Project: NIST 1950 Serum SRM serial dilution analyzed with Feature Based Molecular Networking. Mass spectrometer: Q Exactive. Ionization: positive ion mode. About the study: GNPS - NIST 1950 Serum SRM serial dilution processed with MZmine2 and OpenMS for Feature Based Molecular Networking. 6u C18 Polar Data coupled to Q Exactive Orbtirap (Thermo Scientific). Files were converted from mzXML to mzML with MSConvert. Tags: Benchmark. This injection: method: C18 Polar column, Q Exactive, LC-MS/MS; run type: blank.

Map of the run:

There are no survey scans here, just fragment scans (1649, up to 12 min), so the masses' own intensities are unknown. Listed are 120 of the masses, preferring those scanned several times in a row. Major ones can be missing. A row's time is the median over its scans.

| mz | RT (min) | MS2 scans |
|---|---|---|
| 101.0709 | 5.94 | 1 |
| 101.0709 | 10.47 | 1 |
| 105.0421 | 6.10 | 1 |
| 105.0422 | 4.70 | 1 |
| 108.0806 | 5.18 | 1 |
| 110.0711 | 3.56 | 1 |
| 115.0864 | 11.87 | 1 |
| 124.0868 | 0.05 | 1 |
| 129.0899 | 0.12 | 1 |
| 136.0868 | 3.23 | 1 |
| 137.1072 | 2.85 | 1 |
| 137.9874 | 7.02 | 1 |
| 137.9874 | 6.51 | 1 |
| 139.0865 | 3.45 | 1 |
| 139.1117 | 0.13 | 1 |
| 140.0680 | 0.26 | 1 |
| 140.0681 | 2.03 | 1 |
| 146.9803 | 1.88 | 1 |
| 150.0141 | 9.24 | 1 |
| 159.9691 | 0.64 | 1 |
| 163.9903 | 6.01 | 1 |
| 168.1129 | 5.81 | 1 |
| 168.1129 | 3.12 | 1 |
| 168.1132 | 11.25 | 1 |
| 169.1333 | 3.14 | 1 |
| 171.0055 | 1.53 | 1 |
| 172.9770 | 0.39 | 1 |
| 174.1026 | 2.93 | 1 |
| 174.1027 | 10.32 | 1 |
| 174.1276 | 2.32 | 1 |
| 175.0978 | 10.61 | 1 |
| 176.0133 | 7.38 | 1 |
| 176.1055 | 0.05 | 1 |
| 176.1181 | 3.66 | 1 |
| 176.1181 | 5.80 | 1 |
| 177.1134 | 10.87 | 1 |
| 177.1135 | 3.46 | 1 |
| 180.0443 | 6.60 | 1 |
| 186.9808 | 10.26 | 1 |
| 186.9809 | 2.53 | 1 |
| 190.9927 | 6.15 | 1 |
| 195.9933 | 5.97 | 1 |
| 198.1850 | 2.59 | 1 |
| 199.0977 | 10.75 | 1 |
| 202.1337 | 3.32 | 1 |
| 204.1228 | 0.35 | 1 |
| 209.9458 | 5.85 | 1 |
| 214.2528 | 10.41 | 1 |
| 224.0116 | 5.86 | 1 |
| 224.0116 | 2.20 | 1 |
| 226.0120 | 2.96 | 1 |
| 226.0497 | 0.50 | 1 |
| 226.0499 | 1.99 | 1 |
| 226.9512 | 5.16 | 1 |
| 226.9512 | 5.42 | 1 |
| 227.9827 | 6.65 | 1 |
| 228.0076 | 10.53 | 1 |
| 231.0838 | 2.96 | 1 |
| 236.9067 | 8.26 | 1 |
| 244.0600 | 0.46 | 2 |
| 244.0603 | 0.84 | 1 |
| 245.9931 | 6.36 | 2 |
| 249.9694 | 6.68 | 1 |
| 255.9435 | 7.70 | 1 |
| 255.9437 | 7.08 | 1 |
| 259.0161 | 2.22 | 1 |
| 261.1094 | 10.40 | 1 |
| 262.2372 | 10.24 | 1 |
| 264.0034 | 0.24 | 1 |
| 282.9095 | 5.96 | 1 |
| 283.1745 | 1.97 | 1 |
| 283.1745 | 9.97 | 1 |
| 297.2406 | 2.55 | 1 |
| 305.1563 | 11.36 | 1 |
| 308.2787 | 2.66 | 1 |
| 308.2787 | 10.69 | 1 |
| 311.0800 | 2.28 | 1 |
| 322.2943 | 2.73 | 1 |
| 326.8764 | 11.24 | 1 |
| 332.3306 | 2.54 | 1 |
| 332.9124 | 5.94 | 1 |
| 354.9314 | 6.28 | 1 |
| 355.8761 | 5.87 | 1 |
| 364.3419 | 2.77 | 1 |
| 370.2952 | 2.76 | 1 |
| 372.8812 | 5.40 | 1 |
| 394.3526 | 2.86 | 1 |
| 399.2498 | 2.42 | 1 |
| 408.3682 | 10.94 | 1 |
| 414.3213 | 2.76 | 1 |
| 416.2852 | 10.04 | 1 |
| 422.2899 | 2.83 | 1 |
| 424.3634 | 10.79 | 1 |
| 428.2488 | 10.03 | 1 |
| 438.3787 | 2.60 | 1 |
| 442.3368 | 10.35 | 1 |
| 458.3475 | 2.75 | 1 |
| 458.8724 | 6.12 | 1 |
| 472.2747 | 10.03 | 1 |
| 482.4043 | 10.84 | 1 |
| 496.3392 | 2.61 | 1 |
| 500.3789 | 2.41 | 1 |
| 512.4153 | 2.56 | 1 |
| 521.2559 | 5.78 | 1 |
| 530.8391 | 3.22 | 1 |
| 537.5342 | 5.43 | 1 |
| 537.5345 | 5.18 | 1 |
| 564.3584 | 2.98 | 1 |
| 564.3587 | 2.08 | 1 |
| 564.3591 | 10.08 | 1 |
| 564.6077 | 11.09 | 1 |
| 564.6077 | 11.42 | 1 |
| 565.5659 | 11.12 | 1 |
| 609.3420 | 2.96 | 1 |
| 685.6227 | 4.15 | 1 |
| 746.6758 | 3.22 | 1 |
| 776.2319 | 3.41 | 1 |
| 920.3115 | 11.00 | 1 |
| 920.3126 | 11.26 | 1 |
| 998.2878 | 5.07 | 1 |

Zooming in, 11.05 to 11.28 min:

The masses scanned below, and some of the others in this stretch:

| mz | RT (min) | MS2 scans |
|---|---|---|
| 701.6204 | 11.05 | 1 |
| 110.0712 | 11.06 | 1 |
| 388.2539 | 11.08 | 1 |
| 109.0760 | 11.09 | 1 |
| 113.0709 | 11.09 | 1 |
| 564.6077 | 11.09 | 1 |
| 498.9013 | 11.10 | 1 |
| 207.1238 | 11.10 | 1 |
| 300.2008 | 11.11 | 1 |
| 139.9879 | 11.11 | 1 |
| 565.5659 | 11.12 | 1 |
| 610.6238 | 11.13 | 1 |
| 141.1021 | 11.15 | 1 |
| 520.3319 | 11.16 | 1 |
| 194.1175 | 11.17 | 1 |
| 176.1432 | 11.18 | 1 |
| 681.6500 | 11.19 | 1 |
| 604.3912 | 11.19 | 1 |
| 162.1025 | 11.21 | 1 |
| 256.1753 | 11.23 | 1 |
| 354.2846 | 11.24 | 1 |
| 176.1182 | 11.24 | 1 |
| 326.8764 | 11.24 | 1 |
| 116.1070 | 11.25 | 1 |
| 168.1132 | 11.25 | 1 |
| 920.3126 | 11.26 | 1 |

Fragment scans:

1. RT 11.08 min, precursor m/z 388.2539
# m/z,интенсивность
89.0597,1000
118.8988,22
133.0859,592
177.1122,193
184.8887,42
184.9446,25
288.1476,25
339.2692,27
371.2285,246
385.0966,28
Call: [M+NH4]+ of C16H34O9: Octaethylene glycol, OCCOCCOCCOCCOCCOCCOCCOCCO, or an isomer much like it. (p = 0.92). Likely class: Organooxygen compounds.
Peaks:
371.2285 = C16H35O9+ (loss of NH3)
177.1122 = C8H17O4+
133.0859 = C6H13O3+
89.0597 = C4H9O2+
Chance of each structure for C16H34O9 [M+NH4]+:
Octaethylene glycol, OCCOCCOCCOCCOCCOCCOCCOCCO, p=0.45
something else, p=0.55

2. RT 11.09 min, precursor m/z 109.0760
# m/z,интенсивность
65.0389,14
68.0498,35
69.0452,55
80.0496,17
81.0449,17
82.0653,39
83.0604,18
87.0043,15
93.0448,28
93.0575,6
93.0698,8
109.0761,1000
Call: The ion is C6H9N2+. (p = 1.00).
Peaks:
109.0761 = C6H9N2+ precursor
93.0575 = C6H7N+•
93.0448 = C5H5N2+ (loss of CH4)
83.0604 = C4H7N2+ (loss of C2H2)
82.0653 = C5H8N+ (loss of HCN)
81.0449 = C4H5N2+ (loss of C2H4)
80.0496 = C5H6N+ (loss of CH3N)
69.0452 = C3H5N2+ (loss of C3H4)
68.0498 = C4H6N+ (loss of C2H3N)
65.0389 = C5H5+ (loss of CH4N2)

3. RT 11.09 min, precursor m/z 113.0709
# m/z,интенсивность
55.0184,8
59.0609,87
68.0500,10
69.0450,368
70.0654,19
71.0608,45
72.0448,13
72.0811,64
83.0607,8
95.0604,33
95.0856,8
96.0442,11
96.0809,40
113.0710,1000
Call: Ion C5H9N2O+, likely [M+H]+ of C5H8N2O; structure open. (p = 0.82).
Peaks:
113.0710 = C5H9N2O+ precursor
95.0604 = C5H7N2+ (loss of H2O)
71.0608 = C3H7N2+ (loss of C2H2O)
70.0654 = C4H8N+ (loss of HNCO)
69.0450 = C3H5N2+ (loss of C2H4O)
59.0609 = C2H7N2+ (loss of C3H2O)
Chance of each structure for C5H8N2O [M+H]+:
OCCn1ccnc1, p=0.14
something else, p=0.86

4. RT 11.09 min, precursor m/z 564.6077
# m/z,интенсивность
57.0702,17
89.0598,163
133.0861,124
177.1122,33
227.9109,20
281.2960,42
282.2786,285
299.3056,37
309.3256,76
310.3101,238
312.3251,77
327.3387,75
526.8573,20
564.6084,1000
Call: Ion formula probably C38H78NO+. (p = 0.61).
Peaks:
564.6084 = C38H78NO+ precursor
312.3251 = C20H42NO+
310.3101 = C20H40NO+
282.2786 = C18H36NO+
57.0702 = C4H9+

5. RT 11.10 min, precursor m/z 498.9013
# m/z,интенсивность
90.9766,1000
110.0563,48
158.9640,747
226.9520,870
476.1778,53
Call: Reads as salt cluster ion. (p = 0.96)

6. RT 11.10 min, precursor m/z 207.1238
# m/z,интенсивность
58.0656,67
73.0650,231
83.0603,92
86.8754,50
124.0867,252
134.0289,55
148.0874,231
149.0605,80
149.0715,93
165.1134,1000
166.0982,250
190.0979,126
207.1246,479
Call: Ion C10H15N4O+, likely [M+H]+ of C10H14N4O; structure open. (p = 0.79).
Peaks:
207.1246 = C10H15N4O+ precursor
190.0979 = C10H12N3O+ (loss of NH3)
166.0982 = C8H12N3O+ (loss of C2H3N)
165.1134 = C8H13N4+ (loss of C2H2O)
149.0715 = C8H9N2O+ (loss of C2H6N2)
148.0874 = C8H10N3+ (loss of C2H5NO)
124.0867 = C6H10N3+ (loss of C4H5NO)
83.0603 = C4H7N2+
73.0650 = C4H9O+
58.0656 = C3H8N+

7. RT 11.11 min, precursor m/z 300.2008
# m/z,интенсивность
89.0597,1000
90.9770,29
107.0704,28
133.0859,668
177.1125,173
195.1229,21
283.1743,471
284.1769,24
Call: [M+NH4]+ of C12H26O7: Hexaethylene glycol, OCCOCCOCCOCCOCCOCCO, or an isomer much like it. (p = 0.94). Likely class: Organooxygen compounds.
Peaks:
283.1743 = C12H27O7+ (loss of NH3)
133.0859 = C6H13O3+
89.0597 = C4H9O2+
Chance of each structure for C12H26O7 [M+NH4]+:
Hexaethylene glycol, OCCOCCOCCOCCOCCOCCO, p=0.47
something else, p=0.53

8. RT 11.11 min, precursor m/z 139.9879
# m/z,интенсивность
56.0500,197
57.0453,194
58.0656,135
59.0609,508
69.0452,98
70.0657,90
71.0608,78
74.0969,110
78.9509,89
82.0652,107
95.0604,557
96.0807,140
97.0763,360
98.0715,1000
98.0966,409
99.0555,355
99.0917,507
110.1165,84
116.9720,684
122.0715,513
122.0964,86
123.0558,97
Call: Not annotated.

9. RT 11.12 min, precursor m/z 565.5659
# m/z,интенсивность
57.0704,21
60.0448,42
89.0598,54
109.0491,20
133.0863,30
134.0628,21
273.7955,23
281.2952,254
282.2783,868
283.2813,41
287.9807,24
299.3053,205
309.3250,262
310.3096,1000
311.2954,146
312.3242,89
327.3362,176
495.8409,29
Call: Likely N-[2-(hexadecanoylamino)ethyl]octadecanamide, CCCCCCCCCCCCCCCCCC(=O)NCCNC(=O)CCCCCCCCCCCCCCC or a close isomer (C36H72N2O2, [M+H]+). (p = 0.73). Likely class: Fatty Acyls.
Peaks:
327.3362 = C20H43N2O+
312.3242 = C20H42NO+
311.2954 = C20H39O2+
310.3096 = C20H40NO+
309.3250 = C20H41N2+
299.3053 = C18H39N2O+
282.2783 = C18H36NO+
281.2952 = C18H37N2+
60.0448 = C2H6NO+

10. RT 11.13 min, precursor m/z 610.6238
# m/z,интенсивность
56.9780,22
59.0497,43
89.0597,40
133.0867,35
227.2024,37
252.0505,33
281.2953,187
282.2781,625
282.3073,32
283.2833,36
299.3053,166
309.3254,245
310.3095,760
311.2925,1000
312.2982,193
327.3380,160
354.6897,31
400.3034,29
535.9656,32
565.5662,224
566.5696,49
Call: Precursor loses C2H7N to 565.5662. Candidate ion formulas, none certain: C38H80N3O2+, score 0.39.

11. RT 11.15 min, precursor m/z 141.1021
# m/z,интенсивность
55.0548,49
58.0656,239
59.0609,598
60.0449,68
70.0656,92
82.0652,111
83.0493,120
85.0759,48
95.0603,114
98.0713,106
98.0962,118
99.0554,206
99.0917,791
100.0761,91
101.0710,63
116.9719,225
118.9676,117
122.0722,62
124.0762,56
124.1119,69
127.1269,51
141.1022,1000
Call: Ion C7H13N2O+, likely [M+H]+ of C7H12N2O; structure open. (p = 0.80).
Peaks:
141.1022 = C7H13N2O+ precursor
124.0762 = C7H10NO+ (loss of NH3)
101.0710 = C4H9N2O+ (loss of C3H4)
100.0761 = C5H10NO+ (loss of C2H3N)
99.0917 = C5H11N2+ (loss of C2H2O)
99.0554 = C4H7N2O+ (loss of C3H6)
98.0962 = C6H12N+ (loss of HNCO)
95.0603 = C5H7N2+ (loss of C2H6O)
85.0759 = C4H9N2+ (loss of C3H4O)
83.0493 = C5H7O+ (loss of C2H6N2)
82.0652 = C5H8N+ (loss of C2H5NO)
70.0656 = C4H8N+ (loss of C3H5NO)
60.0449 = C2H6NO+ (loss of C5H7N)
59.0609 = C2H7N2+ (loss of C5H6O)
58.0656 = C3H8N+ (loss of C4H5NO)
55.0548 = C4H7+ (loss of C3H6N2O)

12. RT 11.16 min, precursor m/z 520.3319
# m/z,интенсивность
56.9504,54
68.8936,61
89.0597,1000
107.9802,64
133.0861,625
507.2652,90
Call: Likely undecaethylene glycol, OCCOCCOCCOCCOCCOCCOCCOCCOCCOCCOCCO (C22H46O12, [M+NH4]+). (p = 0.85). Likely class: Organooxygen compounds.
Peaks:
133.0861 = C6H13O3+ (*CCOCCOCCO)
89.0597 = C4H9O2+ (*CCOCCO)
Chance of each structure for C22H46O12 [M+NH4]+:
undecaethylene glycol, OCCOCCOCCOCCOCCOCCOCCOCCOCCOCCOCCO, p=0.85
something else, p=0.15

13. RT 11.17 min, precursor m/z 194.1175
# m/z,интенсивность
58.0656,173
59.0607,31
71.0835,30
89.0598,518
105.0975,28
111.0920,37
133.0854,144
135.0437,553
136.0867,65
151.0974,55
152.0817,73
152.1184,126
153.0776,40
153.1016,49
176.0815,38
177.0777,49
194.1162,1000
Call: The ion is C11H16NO2+. (p = 1.00).
Peaks:
194.1162 = C11H16NO2+ precursor
135.0437 = C8H7O2+ (loss of C3H9N)
58.0656 = C3H8N+
Chance of each structure for C11H16NO2 [M]+:
(4-carboxyphenyl)methyl-trimethylazanium, C[N+](C)(C)Cc1ccc(C(=O)O)cc1, p=0.23
something else, p=0.77

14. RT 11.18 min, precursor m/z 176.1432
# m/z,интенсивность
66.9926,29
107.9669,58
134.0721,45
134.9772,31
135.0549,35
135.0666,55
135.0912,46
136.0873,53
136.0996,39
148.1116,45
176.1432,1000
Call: Ion formula probably C12H18N+. The call may need more than this one scan.

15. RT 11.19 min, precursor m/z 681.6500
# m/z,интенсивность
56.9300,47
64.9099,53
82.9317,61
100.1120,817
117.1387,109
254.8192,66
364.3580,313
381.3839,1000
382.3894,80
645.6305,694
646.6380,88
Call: Ion C42H85N2O4+, likely [M+H]+ of C42H84N2O4; structure open. (p = 0.98). Likely class: Fatty Acyls.
Peaks:
645.6305 = C42H81N2O2+ (loss of 2 H2O)
381.3839 = C24H49N2O+
364.3580 = C24H46NO+
117.1387 = C6H17N2+
100.1120 = C6H14N+

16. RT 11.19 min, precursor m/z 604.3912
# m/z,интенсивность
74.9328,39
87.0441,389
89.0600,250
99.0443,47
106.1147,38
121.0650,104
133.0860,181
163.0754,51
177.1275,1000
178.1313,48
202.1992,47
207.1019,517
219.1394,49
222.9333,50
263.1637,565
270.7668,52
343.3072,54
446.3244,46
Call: Candidate ion formulas, none certain: C27H58NO13+, score 0.09.

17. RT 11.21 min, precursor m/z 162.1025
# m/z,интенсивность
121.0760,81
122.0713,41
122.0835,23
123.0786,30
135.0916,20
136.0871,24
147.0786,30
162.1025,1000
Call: The ion is C9H12N3+. (p = 1.00).
Peaks:
162.1025 = C9H12N3+ precursor
147.0786 = C8H9N3+•
136.0871 = C7H10N3+ (loss of C2H2)
135.0916 = C8H11N2+ (loss of HCN)
123.0786 = C6H9N3+•
122.0835 = C7H10N2+•
122.0713 = C6H8N3+ (loss of C3H4)
121.0760 = C7H9N2+ (loss of C2H3N)

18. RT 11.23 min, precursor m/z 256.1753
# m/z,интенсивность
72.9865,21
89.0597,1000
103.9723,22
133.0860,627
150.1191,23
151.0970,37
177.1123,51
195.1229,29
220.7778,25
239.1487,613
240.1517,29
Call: Likely pentaethylene glycol, OCCOCCOCCOCCOCCO or a close isomer (C10H22O6, [M+NH4]+). (p = 0.75). Likely class: Organooxygen compounds.
Peaks:
239.1487 = C10H23O6+ (loss of NH3)
177.1123 = C8H17O4+
133.0860 = C6H13O3+
89.0597 = C4H9O2+
Chance of each structure for C10H22O6 [M+NH4]+:
pentaethylene glycol, OCCOCCOCCOCCOCCO, p=0.46
something else, p=0.54

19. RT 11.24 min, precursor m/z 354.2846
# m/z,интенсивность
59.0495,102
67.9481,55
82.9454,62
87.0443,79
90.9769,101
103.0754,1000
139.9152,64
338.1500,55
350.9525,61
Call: Ion C17H40NO6+, likely [M+NH4]+ of C17H36O6; structure open. (p = 0.83). Likely class: Organooxygen compounds.
Peaks:
103.0754 = C5H11O2+
87.0443 = C4H7O2+
59.0495 = C3H7O+
Chance of each structure for C17H36O6 [M+NH4]+:
CCCCCCOCCOCCOCCOCCOCCOC, p=0.15
something else, p=0.85

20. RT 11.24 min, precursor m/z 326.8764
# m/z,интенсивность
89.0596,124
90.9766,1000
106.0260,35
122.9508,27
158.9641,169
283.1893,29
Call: Reads as inorganic or metal-containing ion. (p = 0.80)

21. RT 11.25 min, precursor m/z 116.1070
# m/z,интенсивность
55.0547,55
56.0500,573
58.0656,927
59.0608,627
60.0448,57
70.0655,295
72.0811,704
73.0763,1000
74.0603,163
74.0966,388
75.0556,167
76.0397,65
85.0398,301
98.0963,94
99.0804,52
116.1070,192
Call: The ion is C6H14NO+. (p = 1.00).
Peaks:
116.1070 = C6H14NO+ precursor
99.0804 = C6H11O+ (loss of NH3)
98.0963 = C6H12N+ (loss of H2O)
74.0966 = C4H12N+ (loss of C2H2O)
74.0603 = C3H8NO+ (loss of C3H6)
72.0811 = C4H10N+ (loss of C2H4O)
70.0655 = C4H8N+ (loss of C2H6O)
60.0448 = C2H6NO+ (loss of C4H8)
58.0656 = C3H8N+ (loss of C3H6O)
56.0500 = C3H6N+ (loss of C3H8O)
55.0547 = C4H7+ (loss of C2H7NO)

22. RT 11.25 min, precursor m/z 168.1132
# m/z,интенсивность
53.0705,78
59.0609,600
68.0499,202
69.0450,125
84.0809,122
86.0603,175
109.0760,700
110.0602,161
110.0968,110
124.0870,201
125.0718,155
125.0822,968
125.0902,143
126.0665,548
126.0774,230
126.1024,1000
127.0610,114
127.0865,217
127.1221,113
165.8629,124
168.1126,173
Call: The ion is C8H14N3O+. (p = 0.96).
Peaks:
168.1126 = C8H14N3O+ precursor
127.0865 = C6H11N2O+ (loss of C2H3N)
126.1024 = C6H12N3+ (loss of C2H2O)
126.0665 = C5H8N3O+ (loss of C3H6)
125.0718 = C6H9N2O+ (loss of C2H5N)
124.0870 = C6H10N3+ (loss of C2H4O)
110.0968 = C7H12N+ (loss of CH2N2O)
110.0602 = C6H8NO+ (loss of C2H6N2)
109.0760 = C6H9N2+ (loss of C2H5NO)
86.0603 = C4H8NO+ (loss of C4H6N2)
84.0809 = C5H10N+ (loss of C3H4N2O)
69.0450 = C3H5N2+ (loss of C5H9NO)
68.0499 = C4H6N+
59.0609 = C2H7N2+

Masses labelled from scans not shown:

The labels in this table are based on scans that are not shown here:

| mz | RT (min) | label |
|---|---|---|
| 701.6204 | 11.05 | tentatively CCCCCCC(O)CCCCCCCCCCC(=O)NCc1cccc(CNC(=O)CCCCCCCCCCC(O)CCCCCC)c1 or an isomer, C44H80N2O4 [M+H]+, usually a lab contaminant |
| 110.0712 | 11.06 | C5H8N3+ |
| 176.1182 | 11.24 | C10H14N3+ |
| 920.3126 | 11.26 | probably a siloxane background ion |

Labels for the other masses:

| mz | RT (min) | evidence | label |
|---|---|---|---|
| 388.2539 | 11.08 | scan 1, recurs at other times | Octaethylene glycol or an isomer, C16H34O9 [M+NH4]+, usually a lab contaminant (perhaps background, or a peak's tail) |
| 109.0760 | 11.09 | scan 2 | C6H9N2+ |
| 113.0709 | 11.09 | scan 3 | probably C5H8N2O [M+H]+ |
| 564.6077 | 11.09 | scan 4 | tentatively C38H78NO+ |
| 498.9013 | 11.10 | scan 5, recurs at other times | probably a salt cluster ion (perhaps background, or a peak's tail) |
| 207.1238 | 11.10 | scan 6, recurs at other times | probably C10H14N4O [M+H]+ (perhaps background, or a peak's tail) |
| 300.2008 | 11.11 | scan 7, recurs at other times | Hexaethylene glycol or an isomer, C12H26O7 [M+NH4]+, usually a lab contaminant (perhaps background, or a peak's tail) |
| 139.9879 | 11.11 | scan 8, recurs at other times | no label (perhaps background, or a peak's tail) |
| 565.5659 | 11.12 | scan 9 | likely N-[2-(hexadecanoylamino)ethyl]octadecanamide or an isomer, C36H72N2O2 [M+H]+, usually a lab contaminant |
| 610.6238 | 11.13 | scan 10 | no label |
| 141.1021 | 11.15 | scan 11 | probably C7H12N2O [M+H]+ |
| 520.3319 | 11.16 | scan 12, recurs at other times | likely undecaethylene glycol, C22H46O12 [M+NH4]+, usually a lab contaminant (perhaps background, or a peak's tail) |
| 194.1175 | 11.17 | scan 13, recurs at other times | C11H16NO2+ (perhaps background, or a peak's tail) |
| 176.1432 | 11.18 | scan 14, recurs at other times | tentatively C12H18N+ (perhaps background, or a peak's tail) |
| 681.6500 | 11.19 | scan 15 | probably C42H84N2O4 [M+H]+ |
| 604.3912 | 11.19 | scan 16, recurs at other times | no label (perhaps background, or a peak's tail) |
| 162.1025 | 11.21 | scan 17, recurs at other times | C9H12N3+ (perhaps background, or a peak's tail) |
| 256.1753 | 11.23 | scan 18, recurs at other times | likely pentaethylene glycol or an isomer, C10H22O6 [M+NH4]+, usually a lab contaminant (perhaps background, or a peak's tail) |
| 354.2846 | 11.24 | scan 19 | probably C17H36O6 [M+NH4]+ |
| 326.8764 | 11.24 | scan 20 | probably an inorganic or metal-containing ion |
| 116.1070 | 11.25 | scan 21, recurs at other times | C6H14NO+ (perhaps background, or a peak's tail) |
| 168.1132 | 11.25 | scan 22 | C8H14N3O+ |